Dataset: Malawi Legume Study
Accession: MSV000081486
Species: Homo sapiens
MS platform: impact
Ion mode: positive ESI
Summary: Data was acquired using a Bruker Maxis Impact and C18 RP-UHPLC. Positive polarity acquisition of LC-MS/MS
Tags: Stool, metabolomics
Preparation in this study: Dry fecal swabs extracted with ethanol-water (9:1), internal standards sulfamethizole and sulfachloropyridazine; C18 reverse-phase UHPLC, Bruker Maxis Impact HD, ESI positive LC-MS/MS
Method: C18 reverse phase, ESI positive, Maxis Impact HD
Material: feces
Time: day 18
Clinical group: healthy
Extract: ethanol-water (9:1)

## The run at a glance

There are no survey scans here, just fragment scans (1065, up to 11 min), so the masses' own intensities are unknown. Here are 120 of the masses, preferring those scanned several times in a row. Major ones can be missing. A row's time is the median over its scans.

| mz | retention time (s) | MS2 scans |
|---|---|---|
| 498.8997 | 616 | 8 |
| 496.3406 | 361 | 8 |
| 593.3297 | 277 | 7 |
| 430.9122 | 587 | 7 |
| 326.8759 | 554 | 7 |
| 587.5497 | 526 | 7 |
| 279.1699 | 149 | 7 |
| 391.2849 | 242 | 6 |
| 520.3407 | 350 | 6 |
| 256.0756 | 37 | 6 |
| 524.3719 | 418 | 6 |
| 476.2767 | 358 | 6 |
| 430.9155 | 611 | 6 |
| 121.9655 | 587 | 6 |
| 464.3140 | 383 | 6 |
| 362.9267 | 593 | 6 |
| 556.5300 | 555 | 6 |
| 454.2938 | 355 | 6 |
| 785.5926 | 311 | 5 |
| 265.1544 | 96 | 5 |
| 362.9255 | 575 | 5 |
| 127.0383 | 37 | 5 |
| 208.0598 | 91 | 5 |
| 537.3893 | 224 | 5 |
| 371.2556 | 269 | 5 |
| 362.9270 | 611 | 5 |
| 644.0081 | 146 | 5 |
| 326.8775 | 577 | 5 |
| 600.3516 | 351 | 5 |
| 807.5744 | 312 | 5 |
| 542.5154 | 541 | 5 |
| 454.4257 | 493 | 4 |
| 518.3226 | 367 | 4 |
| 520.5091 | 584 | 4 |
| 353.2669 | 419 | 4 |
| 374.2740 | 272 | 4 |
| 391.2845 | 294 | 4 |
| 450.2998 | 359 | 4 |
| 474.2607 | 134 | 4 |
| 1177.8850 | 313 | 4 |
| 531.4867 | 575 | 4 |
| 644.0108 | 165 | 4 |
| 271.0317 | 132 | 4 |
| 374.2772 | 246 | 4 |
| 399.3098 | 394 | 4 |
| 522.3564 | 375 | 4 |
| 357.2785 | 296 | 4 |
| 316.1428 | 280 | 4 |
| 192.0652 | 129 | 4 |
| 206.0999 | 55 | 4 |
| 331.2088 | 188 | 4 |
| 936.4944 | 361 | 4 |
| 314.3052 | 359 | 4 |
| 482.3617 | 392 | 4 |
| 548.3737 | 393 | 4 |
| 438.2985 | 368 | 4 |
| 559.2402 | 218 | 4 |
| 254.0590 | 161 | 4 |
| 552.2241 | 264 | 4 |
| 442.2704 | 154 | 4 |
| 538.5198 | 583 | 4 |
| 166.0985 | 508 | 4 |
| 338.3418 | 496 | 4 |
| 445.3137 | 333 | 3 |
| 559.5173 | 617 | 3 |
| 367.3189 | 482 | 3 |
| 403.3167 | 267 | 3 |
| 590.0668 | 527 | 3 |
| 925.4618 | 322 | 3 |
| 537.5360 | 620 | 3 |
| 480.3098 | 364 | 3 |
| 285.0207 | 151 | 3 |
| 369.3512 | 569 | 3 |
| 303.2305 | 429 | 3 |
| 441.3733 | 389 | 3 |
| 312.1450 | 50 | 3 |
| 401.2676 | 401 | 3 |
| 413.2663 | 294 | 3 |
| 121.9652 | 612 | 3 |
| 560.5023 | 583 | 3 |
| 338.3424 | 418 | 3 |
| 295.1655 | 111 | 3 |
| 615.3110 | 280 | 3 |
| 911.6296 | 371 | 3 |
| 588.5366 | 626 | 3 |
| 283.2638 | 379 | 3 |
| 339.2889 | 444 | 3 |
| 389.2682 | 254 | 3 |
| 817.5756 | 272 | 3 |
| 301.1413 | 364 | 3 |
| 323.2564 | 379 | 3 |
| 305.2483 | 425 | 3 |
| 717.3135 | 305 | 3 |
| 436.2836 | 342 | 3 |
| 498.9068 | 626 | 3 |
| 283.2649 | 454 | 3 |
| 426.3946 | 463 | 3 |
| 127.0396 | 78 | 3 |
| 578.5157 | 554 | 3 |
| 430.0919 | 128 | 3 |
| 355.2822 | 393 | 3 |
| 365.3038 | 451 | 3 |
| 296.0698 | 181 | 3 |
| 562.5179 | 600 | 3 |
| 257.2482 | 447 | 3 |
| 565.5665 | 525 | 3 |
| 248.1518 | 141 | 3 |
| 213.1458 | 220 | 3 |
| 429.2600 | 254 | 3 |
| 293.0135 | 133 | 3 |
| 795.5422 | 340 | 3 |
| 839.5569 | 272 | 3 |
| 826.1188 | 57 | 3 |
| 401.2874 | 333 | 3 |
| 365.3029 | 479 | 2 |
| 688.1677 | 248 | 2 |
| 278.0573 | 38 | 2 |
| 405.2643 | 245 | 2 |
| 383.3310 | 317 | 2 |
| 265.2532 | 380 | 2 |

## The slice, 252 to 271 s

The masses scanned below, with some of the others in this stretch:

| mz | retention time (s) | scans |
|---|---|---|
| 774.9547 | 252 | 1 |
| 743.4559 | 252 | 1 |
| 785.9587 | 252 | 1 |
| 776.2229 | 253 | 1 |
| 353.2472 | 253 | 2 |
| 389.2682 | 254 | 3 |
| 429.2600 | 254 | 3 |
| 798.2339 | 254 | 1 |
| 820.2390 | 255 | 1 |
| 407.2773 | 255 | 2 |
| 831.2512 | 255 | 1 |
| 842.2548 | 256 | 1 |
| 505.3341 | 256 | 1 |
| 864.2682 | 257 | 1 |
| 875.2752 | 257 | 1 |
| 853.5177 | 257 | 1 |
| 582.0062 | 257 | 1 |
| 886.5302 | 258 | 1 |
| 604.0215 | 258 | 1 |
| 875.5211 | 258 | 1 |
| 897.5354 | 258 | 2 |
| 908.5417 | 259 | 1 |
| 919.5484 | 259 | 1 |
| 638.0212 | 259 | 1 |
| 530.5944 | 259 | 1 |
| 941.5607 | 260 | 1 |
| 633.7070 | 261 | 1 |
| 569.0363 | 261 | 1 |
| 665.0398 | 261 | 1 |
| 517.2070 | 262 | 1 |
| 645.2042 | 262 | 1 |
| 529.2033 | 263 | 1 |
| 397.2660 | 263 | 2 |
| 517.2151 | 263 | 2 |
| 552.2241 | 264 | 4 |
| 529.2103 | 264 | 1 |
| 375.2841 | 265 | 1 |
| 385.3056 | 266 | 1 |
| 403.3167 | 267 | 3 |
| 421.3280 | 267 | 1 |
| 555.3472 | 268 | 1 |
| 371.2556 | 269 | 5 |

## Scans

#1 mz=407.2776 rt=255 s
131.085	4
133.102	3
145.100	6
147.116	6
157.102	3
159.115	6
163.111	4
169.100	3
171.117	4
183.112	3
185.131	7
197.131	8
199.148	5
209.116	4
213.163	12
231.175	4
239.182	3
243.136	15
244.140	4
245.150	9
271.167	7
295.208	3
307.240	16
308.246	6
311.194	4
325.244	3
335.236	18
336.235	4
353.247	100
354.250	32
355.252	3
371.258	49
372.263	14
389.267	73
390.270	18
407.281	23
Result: Level 3: C24H38O5 | [M+H]+ | 3-alpha-7-beta-12-keto or isomer | C12CCC(C(C)CCC(=O)O)C1(C)C(=O)CC1C2C(O)CC2CC(O)CCC21C. (Steroids and steroid derivatives).
Assigned peaks: 131.085 C10H11+ | 133.102 C10H13+ | 145.100 C11H13+ | 147.116 C11H15+ | 157.102 C12H13+ | 163.111 C11H15O+ | 169.100 C13H13+ | 171.117 C13H15+ | 197.131 C15H17+ | 199.148 C15H19+ | 209.116 C12H17O3+ | 213.163 C16H21+ | 231.175 C16H23O+ | 295.208 C21H27O+ | 307.240 C23H31+ | 335.236 C24H31O+ | 353.247 C24H33O2+ (3 H2O lost) | 371.258 C24H35O3+ (2 H2O lost) | 389.267 C24H37O4+ (H2O lost) | 407.281 precursor

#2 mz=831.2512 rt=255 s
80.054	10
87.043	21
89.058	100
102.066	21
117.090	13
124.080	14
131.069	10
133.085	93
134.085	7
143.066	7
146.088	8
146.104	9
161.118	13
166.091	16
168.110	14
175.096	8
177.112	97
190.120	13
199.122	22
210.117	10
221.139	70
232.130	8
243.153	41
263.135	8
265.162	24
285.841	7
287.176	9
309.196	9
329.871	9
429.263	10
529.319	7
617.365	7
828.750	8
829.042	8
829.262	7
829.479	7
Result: Low-mass fragments fit 161.118 C8H17O3+, 87.043 C4H7O2+.

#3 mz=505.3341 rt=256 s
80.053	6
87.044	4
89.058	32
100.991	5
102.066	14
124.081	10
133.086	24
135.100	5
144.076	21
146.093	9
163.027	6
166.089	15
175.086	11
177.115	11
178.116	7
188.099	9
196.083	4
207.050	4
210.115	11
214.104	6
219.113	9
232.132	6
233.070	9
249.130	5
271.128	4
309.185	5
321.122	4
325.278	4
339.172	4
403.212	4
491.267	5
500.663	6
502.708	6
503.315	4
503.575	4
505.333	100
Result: Tentative composition C29H46NO6+. What was isolated is the M+1 isotope of that ion.

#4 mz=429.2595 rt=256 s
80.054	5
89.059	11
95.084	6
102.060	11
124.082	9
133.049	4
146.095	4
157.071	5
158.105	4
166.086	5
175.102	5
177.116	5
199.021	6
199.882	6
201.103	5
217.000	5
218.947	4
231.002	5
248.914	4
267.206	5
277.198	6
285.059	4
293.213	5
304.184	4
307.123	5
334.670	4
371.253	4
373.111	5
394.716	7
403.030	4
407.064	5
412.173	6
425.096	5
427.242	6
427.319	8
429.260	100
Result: Comes out with scan 1, and the two masses fit one molecule, C24H38O5, as [M+H]+ there and [M+Na]+ here. So this ion is probably C24H38NaO5+.

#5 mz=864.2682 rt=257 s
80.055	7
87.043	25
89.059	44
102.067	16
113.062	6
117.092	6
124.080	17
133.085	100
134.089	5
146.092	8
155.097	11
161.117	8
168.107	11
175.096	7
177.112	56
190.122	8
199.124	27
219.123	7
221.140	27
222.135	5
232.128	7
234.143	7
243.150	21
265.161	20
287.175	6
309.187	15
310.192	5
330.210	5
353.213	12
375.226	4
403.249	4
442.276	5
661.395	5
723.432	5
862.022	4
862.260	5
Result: Low-mass fragments fit 146.092 C5H12N3O2+, 117.092 C6H13O2+, 89.059 C4H9O2+, 87.043 C4H7O2+. Possible markers: 89.059 (polyethylene glycol unit).

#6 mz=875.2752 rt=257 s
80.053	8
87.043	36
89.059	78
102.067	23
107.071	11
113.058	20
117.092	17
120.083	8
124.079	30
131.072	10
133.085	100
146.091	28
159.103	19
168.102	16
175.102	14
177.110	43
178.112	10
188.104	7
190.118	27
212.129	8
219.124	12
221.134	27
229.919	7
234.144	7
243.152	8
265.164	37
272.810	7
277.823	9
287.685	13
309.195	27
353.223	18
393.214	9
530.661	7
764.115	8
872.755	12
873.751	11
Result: Low-mass fragments fit 107.071 C4H11O3+, 89.059 C4H9O2+, 87.043 C4H7O2+. Possible markers: 89.059 (polyethylene glycol unit).

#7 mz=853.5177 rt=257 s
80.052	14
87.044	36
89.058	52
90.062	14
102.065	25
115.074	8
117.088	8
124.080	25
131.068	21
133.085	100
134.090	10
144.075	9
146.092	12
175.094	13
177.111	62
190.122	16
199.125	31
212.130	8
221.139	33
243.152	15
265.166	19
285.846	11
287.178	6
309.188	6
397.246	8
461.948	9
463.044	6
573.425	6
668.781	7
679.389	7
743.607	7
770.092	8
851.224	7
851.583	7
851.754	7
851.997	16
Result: Low-mass fragments fit 102.065 C3H8N3O+, 87.044 C4H7O2+.

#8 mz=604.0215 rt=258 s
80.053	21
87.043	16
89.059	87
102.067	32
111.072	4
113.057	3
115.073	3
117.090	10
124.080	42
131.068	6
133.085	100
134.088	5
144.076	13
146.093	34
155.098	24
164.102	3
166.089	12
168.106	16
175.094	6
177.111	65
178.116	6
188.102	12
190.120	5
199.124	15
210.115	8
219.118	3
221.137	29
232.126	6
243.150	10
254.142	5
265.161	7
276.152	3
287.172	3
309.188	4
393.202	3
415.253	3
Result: Low-mass fragments fit 144.076 C5H10N3O2+, 89.059 C4H9O2+, 87.043 C4H7O2+. Possible markers: 89.059 (polyethylene glycol unit).

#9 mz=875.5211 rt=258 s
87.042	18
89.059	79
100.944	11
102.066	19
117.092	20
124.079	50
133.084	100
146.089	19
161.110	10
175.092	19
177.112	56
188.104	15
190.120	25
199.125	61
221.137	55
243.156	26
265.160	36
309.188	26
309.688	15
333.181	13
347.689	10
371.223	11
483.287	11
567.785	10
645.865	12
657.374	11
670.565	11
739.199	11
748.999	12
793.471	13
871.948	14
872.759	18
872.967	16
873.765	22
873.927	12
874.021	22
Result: Low-mass fragments fit 102.066 C3H8N3O+, 89.059 C4H9O2+. Possible markers: 89.059 (polyethylene glycol unit).

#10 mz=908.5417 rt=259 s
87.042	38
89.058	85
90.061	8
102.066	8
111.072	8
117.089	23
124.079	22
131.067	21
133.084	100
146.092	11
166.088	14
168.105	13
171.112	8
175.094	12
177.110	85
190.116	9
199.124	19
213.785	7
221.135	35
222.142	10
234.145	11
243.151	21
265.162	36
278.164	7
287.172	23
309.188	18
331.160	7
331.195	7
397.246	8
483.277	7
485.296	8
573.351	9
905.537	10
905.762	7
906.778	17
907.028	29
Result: Tentative composition C48H78NO15+. This scan alone may not settle the call. Some main peaks are unassigned, so the spectrum may be mixed.

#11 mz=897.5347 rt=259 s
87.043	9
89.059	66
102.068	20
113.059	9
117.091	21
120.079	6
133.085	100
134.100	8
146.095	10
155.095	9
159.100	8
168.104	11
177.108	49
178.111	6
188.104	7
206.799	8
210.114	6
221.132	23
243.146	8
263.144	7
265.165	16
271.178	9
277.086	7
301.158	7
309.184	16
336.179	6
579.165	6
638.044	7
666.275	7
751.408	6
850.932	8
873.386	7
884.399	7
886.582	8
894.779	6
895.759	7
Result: Low-mass fragments fit 89.059 C4H9O2+, 87.043 C4H7O2+. Possible markers: 89.059 (polyethylene glycol unit).

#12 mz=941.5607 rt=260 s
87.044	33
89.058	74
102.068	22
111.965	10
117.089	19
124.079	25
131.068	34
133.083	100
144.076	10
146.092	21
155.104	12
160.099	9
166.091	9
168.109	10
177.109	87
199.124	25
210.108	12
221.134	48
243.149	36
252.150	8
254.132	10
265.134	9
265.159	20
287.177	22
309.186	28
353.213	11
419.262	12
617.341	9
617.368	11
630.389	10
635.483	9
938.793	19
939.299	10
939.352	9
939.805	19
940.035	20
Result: Low-mass fragments fit 144.076 C5H10N3O2+, 87.044 C4H7O2+.

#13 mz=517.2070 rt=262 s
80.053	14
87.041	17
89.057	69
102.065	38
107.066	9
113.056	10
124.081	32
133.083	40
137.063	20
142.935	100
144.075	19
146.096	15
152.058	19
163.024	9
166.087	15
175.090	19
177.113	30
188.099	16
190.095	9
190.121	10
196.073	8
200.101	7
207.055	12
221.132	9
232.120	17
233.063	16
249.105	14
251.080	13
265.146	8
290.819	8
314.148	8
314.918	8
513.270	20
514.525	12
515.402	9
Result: Low-mass fragments fit 146.096 C10H12N+, 102.065 C3H8N3O+.

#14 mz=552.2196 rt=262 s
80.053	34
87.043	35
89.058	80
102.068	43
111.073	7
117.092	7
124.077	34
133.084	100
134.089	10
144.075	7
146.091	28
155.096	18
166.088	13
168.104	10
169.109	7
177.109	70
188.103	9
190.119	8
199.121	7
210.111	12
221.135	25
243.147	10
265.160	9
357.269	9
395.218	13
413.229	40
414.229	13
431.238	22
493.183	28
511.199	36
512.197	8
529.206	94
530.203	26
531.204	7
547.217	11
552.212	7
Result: Low-mass fragments fit 146.091 C5H12N3O2+, 124.077 C7H10NO+, 117.092 C6H13O2+, 87.043 C4H7O2+.

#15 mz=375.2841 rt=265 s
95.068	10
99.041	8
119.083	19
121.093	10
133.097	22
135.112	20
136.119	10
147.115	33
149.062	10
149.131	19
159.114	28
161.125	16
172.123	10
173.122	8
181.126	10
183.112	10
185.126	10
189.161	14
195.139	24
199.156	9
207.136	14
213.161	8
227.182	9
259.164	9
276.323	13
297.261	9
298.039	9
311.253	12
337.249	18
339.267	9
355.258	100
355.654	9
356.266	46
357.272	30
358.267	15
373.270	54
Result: Precursor loses H2O to 357.272. Low-mass fragments fit 135.112 C5H15N2O2+. Formula candidates: C19H39N2O5+, score 0.37.

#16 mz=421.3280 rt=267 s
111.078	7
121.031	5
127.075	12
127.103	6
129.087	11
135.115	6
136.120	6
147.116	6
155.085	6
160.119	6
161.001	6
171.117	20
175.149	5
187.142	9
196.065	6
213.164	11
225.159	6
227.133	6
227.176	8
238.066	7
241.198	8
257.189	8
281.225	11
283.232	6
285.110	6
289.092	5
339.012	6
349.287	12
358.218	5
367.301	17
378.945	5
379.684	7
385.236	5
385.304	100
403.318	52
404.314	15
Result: Ion formula C26H45O4+; adduct and structure open. This scan alone may not settle the call.

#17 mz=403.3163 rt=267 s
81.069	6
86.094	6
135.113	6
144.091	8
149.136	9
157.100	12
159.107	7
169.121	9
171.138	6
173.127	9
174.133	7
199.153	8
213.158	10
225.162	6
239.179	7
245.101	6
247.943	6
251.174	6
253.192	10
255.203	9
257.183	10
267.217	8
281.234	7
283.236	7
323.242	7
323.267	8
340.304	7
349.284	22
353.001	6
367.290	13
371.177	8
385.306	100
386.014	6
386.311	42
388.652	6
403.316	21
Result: Tentative composition C21H43N2O5+. This scan alone may not settle the call.
Assigned peaks: 81.069 C6H9+ | 135.113 C5H15N2O2+ | 157.100 C12H13+ | 169.121 C10H17O2+ | 171.138 C10H19O2+ | 349.284 C21H37N2O2+ (3 H2O lost) | 385.306 C21H41N2O4+ (H2O lost) | 403.316 precursor

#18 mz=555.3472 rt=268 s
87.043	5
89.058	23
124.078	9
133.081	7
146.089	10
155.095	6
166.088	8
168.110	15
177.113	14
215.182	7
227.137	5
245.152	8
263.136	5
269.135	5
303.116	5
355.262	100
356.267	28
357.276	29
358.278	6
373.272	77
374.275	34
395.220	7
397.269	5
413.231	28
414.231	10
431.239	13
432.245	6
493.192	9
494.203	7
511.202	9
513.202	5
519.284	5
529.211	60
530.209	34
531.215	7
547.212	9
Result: Tentative composition C26H47N6O7+. The call may need more than this one scan.
Assigned peaks: 263.136 C9H19N4O5+

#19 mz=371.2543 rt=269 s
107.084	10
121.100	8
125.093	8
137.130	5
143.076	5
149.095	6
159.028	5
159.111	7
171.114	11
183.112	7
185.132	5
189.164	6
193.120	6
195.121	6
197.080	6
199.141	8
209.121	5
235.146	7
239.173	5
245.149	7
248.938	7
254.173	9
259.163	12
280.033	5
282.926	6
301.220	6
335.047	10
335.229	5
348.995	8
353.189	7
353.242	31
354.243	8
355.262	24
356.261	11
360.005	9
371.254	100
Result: Tentative composition C19H35N2O5+. This scan alone may not settle the call.

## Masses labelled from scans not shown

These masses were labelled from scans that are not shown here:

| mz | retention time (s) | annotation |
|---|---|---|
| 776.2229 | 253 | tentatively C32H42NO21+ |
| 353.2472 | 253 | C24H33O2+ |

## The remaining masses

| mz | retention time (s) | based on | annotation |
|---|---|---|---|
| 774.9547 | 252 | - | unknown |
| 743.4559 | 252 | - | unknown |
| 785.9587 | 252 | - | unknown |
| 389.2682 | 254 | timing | probably [M+H-H2O]+ of the molecule that gives 407.2773 (tentatively 3-alpha-7-beta-12-keto or an isomer) |
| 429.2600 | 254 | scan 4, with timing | probably [M+Na]+ of the molecule that gives 407.2773 (tentatively 3-alpha-7-beta-12-keto or an isomer) |
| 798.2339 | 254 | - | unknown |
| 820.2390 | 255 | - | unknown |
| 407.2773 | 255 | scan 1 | tentatively 3-alpha-7-beta-12-keto or an isomer, C24H38O5 [M+H]+ |
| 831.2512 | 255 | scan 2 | unknown |
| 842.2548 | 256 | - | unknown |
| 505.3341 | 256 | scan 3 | perhaps an isotope peak of C29H46NO6+ |
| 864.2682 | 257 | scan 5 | unknown |
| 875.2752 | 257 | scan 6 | unknown |
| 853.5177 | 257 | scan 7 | unknown |
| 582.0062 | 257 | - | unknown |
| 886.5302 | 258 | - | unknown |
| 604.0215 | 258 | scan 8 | unknown |
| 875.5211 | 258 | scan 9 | unknown |
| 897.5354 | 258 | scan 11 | unknown |
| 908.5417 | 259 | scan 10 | tentatively C48H78NO15+ (the spectrum may be mixed) |
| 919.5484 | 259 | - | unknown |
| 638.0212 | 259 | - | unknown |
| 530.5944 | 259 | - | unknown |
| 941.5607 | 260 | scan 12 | unknown |
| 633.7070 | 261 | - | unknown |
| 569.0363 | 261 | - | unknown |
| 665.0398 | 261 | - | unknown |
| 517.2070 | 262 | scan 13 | unknown |
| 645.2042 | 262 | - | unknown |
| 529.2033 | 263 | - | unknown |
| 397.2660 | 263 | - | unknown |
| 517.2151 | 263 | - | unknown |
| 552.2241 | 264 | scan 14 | unknown |
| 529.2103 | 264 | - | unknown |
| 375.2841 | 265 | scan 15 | unknown |
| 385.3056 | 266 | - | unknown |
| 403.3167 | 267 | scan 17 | tentatively C21H43N2O5+ |
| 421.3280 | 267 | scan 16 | probably C26H45O4+ |
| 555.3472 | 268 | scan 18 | tentatively C26H47N6O7+ |
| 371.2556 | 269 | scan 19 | tentatively C19H35N2O5+ |

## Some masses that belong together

- At 255 s, 3 masses probably come from one molecule, tentatively 3-alpha-7-beta-12-keto or an isomer (C24H38O5): 407.2773 [M+H]+, 429.2600 [M+Na]+ and 389.2682 [M+H-H2O]+.